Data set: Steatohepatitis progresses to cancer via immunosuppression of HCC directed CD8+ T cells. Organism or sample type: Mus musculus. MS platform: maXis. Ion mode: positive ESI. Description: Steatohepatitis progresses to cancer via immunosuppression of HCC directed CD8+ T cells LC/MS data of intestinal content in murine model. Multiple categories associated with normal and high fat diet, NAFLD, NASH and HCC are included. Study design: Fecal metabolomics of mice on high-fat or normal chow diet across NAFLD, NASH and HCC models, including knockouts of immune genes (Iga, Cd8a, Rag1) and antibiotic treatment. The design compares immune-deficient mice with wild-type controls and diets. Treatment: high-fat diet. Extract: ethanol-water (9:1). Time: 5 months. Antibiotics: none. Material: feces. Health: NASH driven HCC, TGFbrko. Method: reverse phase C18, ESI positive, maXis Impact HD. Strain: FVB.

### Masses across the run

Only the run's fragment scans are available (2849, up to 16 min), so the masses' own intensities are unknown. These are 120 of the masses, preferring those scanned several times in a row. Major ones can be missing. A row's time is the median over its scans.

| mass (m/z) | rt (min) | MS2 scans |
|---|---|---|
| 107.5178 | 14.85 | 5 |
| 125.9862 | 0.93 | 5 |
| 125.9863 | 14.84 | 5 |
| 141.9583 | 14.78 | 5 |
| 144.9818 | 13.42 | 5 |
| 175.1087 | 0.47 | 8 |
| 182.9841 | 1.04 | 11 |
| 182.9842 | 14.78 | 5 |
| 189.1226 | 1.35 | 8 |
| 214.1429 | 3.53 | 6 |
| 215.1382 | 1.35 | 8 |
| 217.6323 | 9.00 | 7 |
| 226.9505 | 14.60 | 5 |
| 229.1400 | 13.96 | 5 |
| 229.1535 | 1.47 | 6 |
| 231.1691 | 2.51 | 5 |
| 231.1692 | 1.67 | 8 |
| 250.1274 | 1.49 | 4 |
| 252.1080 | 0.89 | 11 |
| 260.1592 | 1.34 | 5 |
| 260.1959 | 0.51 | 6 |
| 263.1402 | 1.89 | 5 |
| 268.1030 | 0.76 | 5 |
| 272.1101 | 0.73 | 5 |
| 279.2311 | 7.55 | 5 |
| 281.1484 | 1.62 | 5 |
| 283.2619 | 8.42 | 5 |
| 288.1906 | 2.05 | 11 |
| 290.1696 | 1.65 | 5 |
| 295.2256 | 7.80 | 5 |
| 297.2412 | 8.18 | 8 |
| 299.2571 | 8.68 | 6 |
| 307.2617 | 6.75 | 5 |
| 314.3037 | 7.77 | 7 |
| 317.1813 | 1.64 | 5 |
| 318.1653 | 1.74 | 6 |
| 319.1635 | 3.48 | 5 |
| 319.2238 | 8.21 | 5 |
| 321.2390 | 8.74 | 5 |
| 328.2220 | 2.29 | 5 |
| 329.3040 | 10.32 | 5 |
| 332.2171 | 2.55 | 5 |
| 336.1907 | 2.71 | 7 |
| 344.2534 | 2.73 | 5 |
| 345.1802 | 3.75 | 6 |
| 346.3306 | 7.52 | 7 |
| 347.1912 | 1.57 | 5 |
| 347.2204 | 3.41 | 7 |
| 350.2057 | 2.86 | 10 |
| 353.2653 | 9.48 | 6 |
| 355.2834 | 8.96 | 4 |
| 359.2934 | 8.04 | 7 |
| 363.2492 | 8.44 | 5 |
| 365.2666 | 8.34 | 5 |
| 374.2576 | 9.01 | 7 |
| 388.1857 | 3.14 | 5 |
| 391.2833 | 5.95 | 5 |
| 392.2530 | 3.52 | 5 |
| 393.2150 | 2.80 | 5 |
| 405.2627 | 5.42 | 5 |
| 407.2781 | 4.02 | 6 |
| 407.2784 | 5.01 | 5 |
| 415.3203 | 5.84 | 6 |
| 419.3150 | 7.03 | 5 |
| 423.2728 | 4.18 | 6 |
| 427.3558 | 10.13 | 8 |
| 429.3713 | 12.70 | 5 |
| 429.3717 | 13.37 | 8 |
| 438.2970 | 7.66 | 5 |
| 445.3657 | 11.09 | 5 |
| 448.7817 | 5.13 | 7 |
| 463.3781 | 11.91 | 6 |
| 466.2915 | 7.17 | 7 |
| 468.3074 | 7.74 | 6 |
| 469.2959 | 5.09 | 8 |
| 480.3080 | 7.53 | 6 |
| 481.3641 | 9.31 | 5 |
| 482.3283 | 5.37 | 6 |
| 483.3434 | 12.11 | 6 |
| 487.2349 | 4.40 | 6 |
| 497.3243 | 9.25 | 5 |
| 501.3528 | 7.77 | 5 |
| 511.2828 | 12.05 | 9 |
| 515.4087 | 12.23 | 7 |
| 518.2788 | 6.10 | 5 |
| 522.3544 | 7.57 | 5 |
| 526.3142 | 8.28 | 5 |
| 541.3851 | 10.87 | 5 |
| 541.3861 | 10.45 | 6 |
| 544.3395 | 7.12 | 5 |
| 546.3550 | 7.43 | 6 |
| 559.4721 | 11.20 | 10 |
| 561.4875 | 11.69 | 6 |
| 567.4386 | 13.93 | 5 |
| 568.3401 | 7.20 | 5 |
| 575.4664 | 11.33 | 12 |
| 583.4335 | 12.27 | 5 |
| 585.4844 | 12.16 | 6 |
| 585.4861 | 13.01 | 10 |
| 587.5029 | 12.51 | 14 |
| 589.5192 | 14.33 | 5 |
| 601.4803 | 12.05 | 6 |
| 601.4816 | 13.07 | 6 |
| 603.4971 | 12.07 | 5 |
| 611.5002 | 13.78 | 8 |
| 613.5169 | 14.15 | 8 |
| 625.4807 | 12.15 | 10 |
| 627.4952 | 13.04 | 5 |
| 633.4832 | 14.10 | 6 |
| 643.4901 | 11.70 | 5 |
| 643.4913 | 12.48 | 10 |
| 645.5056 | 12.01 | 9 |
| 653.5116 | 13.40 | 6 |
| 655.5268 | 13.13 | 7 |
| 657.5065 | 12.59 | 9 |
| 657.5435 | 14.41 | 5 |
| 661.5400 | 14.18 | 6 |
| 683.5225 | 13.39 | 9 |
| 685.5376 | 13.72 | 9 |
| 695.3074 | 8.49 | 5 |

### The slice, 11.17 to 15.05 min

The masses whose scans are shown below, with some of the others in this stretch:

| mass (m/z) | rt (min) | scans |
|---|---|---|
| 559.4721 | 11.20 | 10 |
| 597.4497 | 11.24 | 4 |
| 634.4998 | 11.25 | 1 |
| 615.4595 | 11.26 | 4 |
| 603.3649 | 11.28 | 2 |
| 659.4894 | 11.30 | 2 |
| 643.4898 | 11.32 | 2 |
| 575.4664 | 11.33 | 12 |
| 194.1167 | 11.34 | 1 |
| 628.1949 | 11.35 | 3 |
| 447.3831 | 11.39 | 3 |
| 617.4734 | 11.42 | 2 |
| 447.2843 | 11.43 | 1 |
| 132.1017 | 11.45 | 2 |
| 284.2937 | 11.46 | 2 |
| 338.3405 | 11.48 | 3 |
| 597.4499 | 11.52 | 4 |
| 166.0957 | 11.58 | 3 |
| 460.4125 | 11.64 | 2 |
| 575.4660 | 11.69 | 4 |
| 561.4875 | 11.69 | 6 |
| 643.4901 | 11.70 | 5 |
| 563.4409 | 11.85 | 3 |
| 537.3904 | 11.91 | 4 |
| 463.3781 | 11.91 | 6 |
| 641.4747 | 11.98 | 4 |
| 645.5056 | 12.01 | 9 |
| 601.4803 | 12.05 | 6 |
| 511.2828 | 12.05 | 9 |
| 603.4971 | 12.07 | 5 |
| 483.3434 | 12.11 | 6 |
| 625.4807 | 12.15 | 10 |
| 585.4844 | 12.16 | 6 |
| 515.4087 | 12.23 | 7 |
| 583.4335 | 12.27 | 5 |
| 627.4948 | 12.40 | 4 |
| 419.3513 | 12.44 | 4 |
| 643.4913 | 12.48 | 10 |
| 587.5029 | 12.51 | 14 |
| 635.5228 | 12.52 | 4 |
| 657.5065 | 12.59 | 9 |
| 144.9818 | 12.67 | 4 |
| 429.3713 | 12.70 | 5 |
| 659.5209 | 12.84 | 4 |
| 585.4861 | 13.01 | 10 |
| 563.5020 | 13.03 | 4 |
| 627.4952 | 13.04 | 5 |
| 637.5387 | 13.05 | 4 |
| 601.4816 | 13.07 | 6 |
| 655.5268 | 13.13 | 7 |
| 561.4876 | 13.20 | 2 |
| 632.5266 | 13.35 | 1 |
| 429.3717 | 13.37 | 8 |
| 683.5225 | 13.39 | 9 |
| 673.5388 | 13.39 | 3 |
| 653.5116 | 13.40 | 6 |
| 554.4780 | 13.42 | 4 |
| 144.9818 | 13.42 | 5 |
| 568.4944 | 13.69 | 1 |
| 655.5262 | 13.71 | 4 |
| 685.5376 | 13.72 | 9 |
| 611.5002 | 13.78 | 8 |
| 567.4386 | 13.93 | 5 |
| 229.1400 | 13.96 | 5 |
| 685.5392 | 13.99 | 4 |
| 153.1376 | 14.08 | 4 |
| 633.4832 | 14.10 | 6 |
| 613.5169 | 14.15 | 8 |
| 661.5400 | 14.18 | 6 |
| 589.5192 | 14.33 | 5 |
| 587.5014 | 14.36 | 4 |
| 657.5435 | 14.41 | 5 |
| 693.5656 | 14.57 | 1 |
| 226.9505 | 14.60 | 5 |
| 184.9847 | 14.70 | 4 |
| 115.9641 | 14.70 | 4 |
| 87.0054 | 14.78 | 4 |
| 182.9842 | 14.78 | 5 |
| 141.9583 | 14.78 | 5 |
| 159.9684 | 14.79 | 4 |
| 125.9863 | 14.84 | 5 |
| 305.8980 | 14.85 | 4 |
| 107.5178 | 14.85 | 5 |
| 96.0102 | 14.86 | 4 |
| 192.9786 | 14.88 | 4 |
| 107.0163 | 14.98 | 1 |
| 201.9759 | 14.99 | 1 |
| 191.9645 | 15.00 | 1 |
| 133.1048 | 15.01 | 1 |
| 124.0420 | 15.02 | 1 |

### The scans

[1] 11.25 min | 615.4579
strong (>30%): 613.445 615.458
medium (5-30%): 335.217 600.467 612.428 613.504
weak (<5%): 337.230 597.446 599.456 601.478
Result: Best ion formula, uncertain: C36H64NaO6+.

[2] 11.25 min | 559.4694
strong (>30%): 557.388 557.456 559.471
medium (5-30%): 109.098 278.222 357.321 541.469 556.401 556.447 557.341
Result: Best ion formula, uncertain: C36H63O4+. This scan alone may not settle the call.

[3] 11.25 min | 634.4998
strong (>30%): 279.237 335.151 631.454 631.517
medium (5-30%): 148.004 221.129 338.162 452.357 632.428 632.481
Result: Best ion formula, uncertain: C38H68NO6+. This scan alone may not settle the call. Much of the strong signal is not assigned to this ion.

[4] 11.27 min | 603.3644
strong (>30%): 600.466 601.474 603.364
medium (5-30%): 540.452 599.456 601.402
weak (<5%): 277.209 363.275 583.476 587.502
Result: No annotation.

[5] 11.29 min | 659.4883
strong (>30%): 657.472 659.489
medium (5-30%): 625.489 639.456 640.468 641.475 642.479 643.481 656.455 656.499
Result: Best ion formula, uncertain: C40H67O7+.

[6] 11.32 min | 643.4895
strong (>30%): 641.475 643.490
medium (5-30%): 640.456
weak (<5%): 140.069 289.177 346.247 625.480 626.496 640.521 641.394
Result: Best ion formula, uncertain: C38H68NaO6+.

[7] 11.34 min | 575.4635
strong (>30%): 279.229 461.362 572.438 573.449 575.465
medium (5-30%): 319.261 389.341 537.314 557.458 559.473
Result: Best ion formula, uncertain: C36H63O5+. This scan alone may not settle the call.

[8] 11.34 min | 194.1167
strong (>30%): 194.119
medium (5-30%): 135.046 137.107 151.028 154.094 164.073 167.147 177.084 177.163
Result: Best ion formula, uncertain: C11H16NO2+.

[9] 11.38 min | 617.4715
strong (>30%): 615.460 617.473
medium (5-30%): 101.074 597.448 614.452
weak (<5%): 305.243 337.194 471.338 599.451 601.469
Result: Best ion formula, uncertain: C36H66NaO6+.

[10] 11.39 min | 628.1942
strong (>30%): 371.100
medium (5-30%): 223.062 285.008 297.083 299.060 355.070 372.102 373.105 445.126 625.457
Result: Likely siloxane background ion. This scan alone may not settle the call.

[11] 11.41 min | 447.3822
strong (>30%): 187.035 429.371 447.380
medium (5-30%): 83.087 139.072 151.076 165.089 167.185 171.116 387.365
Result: Best ion formula, uncertain: C29H51O3+.

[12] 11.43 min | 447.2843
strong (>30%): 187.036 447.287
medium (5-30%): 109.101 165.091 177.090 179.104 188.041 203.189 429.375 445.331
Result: Best ion formula, uncertain: C25H39N2O5+.
Peak assignments: 447.287 = C25H39N2O5+ precursor | 187.036 = C6H7N2O5+ | 179.104 = C6H15N2O4+ | 177.090 = C11H13O2+ | 165.091 = C10H13O2+ | 109.101 = C8H13+

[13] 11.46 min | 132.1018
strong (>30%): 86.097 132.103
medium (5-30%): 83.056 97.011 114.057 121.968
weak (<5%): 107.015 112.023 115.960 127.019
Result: Likely formula C6H13NO2 ([M+H]+, ion C6H14NO2+). Likely class: Carboxylic acids and derivatives. This scan alone may not settle the call.
Peak assignments: 132.103 = C6H14NO2+ precursor | 86.097 = C5H12N+ (CH2O2 lost)
Chance of each structure for C6H13NO2 [M+H]+: Isoleucine, CCC(C)C(N)C(=O)O 27% | Leucine, CC(C)CC(N)C(=O)O 4% | not listed 69%

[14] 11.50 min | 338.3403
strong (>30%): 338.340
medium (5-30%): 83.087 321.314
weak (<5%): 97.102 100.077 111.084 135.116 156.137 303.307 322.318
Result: Ion formula C22H44NO+; adduct and structure open. This scan alone may not settle the call.

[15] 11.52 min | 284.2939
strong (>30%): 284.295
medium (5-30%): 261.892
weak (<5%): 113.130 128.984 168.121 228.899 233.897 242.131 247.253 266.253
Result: Ion formula C18H38NO+; adduct and structure open.

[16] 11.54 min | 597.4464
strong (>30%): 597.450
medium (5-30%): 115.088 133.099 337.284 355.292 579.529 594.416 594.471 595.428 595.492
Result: Best ion formula, uncertain: C38H61O5+. This scan alone may not settle the call.

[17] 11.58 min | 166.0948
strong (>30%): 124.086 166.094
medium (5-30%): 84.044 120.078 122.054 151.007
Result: Low-mass fragments fit 124.086 C6H10N3+, 84.044 C4H6NO+. Commonly read as 84.044 (glutamate or glutamine fragment), though other structures fit.

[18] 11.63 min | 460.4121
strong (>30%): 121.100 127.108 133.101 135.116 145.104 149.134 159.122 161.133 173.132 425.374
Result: Best ion formula, uncertain: C30H54NO2+.

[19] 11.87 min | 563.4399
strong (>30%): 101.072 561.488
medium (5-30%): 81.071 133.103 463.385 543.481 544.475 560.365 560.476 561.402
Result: Low-mass fragments fit 101.072 C4H9N2O+.

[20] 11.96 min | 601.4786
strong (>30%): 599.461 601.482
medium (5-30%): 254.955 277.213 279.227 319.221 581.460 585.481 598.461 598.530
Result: Candidate ion formulas, none certain: C33H65N2O7+, score 0.49.

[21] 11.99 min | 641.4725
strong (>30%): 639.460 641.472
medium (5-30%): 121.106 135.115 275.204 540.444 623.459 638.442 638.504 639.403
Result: Unknown.

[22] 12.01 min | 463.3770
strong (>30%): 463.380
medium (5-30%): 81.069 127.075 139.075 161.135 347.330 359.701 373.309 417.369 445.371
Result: Best ion formula, uncertain: C29H51O4+.

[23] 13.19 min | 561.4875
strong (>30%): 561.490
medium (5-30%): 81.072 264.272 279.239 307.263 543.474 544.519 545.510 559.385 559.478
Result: No annotation.

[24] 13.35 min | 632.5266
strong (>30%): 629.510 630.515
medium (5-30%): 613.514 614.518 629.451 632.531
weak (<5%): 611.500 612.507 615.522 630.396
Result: Likely inorganic or metal-containing ion.

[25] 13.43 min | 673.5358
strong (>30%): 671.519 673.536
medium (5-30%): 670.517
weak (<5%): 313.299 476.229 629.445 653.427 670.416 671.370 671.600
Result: Best ion formula, uncertain: C42H73O6+. This scan alone may not settle the call.

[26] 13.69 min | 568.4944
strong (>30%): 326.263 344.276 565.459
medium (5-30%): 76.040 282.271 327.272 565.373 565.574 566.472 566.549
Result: Ion formula C34H66NO5+; adduct and structure open. This scan alone may not settle the call. Much of the strong signal is not assigned to this ion.

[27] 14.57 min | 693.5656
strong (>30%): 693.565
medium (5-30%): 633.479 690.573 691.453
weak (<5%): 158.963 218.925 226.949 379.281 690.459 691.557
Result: Not annotated.

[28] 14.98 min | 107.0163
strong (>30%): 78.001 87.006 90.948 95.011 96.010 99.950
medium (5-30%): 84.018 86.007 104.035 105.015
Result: No confident match or formula.

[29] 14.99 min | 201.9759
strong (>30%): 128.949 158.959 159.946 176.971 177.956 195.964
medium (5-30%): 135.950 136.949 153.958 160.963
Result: Likely inorganic or metal-containing ion.

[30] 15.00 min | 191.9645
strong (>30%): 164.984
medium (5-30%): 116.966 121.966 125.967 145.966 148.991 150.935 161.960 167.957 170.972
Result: Likely inorganic or metal-containing ion.

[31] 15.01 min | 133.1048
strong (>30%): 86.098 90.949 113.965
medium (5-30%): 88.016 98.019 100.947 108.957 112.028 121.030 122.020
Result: Best ion formula, uncertain: C6H14NO2+. What was isolated is the M+1 isotope of that ion.

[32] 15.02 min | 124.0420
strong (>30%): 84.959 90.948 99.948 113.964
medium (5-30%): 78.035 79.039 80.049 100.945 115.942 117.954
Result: No confident match or formula.

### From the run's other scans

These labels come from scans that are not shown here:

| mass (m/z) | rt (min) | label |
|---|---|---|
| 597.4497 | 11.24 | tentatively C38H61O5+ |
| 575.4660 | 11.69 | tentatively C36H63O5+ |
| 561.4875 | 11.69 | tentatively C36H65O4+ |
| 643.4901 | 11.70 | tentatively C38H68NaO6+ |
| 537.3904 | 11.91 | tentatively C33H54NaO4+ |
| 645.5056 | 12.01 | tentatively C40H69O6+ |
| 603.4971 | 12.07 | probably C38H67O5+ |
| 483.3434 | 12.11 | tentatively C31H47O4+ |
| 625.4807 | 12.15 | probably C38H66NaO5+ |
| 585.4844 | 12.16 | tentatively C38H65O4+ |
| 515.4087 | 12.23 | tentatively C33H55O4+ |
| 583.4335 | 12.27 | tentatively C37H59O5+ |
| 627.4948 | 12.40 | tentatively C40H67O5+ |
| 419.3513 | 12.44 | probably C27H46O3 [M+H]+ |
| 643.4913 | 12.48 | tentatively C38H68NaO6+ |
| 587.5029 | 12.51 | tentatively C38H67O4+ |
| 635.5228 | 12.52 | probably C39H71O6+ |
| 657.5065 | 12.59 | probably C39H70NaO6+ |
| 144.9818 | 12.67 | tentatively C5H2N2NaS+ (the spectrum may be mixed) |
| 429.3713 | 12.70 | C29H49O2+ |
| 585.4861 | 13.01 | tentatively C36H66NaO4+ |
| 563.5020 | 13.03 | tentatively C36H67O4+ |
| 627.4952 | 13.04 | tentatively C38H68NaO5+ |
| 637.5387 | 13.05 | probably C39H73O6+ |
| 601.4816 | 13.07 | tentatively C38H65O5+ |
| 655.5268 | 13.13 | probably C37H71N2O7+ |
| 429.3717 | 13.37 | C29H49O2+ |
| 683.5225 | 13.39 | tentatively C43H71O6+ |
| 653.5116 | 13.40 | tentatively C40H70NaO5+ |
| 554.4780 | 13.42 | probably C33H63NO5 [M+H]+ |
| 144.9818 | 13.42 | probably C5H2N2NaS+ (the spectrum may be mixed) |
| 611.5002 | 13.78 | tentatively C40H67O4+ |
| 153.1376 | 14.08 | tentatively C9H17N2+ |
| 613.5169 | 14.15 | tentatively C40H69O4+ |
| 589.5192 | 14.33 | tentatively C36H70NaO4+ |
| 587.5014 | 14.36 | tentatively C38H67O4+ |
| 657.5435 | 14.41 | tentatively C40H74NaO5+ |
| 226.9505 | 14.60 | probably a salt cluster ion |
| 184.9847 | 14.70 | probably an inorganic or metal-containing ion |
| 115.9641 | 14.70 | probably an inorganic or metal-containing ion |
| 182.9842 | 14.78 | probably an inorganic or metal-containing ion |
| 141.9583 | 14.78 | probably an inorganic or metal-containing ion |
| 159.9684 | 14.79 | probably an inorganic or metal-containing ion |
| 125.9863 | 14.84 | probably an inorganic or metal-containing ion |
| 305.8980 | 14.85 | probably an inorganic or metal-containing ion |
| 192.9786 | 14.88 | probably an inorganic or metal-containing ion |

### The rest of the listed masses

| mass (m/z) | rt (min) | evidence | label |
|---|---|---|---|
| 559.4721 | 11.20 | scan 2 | tentatively C36H63O4+ |
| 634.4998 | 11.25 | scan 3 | tentatively C38H68NO6+ (the spectrum may be mixed) |
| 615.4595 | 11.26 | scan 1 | tentatively C36H64NaO6+ |
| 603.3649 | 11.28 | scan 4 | unknown |
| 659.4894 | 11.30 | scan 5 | tentatively C40H67O7+ |
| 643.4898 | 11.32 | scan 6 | tentatively C38H68NaO6+ |
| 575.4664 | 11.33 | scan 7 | tentatively C36H63O5+ |
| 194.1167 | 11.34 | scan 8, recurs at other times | tentatively C11H16NO2+ (perhaps background, or a peak's tail) |
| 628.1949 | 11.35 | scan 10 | probably a siloxane background ion |
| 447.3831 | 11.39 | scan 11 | tentatively C29H51O3+ |
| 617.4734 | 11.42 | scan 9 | tentatively C36H66NaO6+ |
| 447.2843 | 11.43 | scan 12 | tentatively C25H39N2O5+ |
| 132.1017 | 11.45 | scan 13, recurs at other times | probably C6H13NO2 [M+H]+ (perhaps background, or a peak's tail) |
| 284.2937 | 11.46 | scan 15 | probably C18H38NO+ |
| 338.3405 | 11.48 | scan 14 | probably C22H44NO+ |
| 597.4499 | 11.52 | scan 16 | tentatively C38H61O5+ |
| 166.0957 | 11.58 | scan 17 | unknown |
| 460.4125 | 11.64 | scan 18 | tentatively C30H54NO2+ |
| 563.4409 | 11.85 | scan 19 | unknown |
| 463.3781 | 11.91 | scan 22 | tentatively C29H51O4+ |
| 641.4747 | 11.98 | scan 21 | unknown |
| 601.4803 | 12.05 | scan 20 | unknown |
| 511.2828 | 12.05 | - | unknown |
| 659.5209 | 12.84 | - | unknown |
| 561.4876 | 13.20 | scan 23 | unknown |
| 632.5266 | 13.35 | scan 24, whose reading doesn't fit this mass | unknown |
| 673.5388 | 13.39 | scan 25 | tentatively C42H73O6+ |
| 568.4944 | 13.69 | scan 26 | probably C34H66NO5+ (the spectrum may be mixed) |
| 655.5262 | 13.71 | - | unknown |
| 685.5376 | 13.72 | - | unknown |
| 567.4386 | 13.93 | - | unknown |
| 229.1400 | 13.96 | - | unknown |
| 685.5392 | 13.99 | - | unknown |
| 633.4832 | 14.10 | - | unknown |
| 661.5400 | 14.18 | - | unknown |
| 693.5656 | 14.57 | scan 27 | unknown |
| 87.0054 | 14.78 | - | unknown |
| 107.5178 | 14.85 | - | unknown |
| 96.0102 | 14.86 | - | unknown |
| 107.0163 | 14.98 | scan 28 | unknown |
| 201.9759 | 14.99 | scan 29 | probably an inorganic or metal-containing ion |
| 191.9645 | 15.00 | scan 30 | probably an inorganic or metal-containing ion |
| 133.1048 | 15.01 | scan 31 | perhaps an isotope peak of C6H14NO2+ |
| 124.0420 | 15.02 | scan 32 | unknown |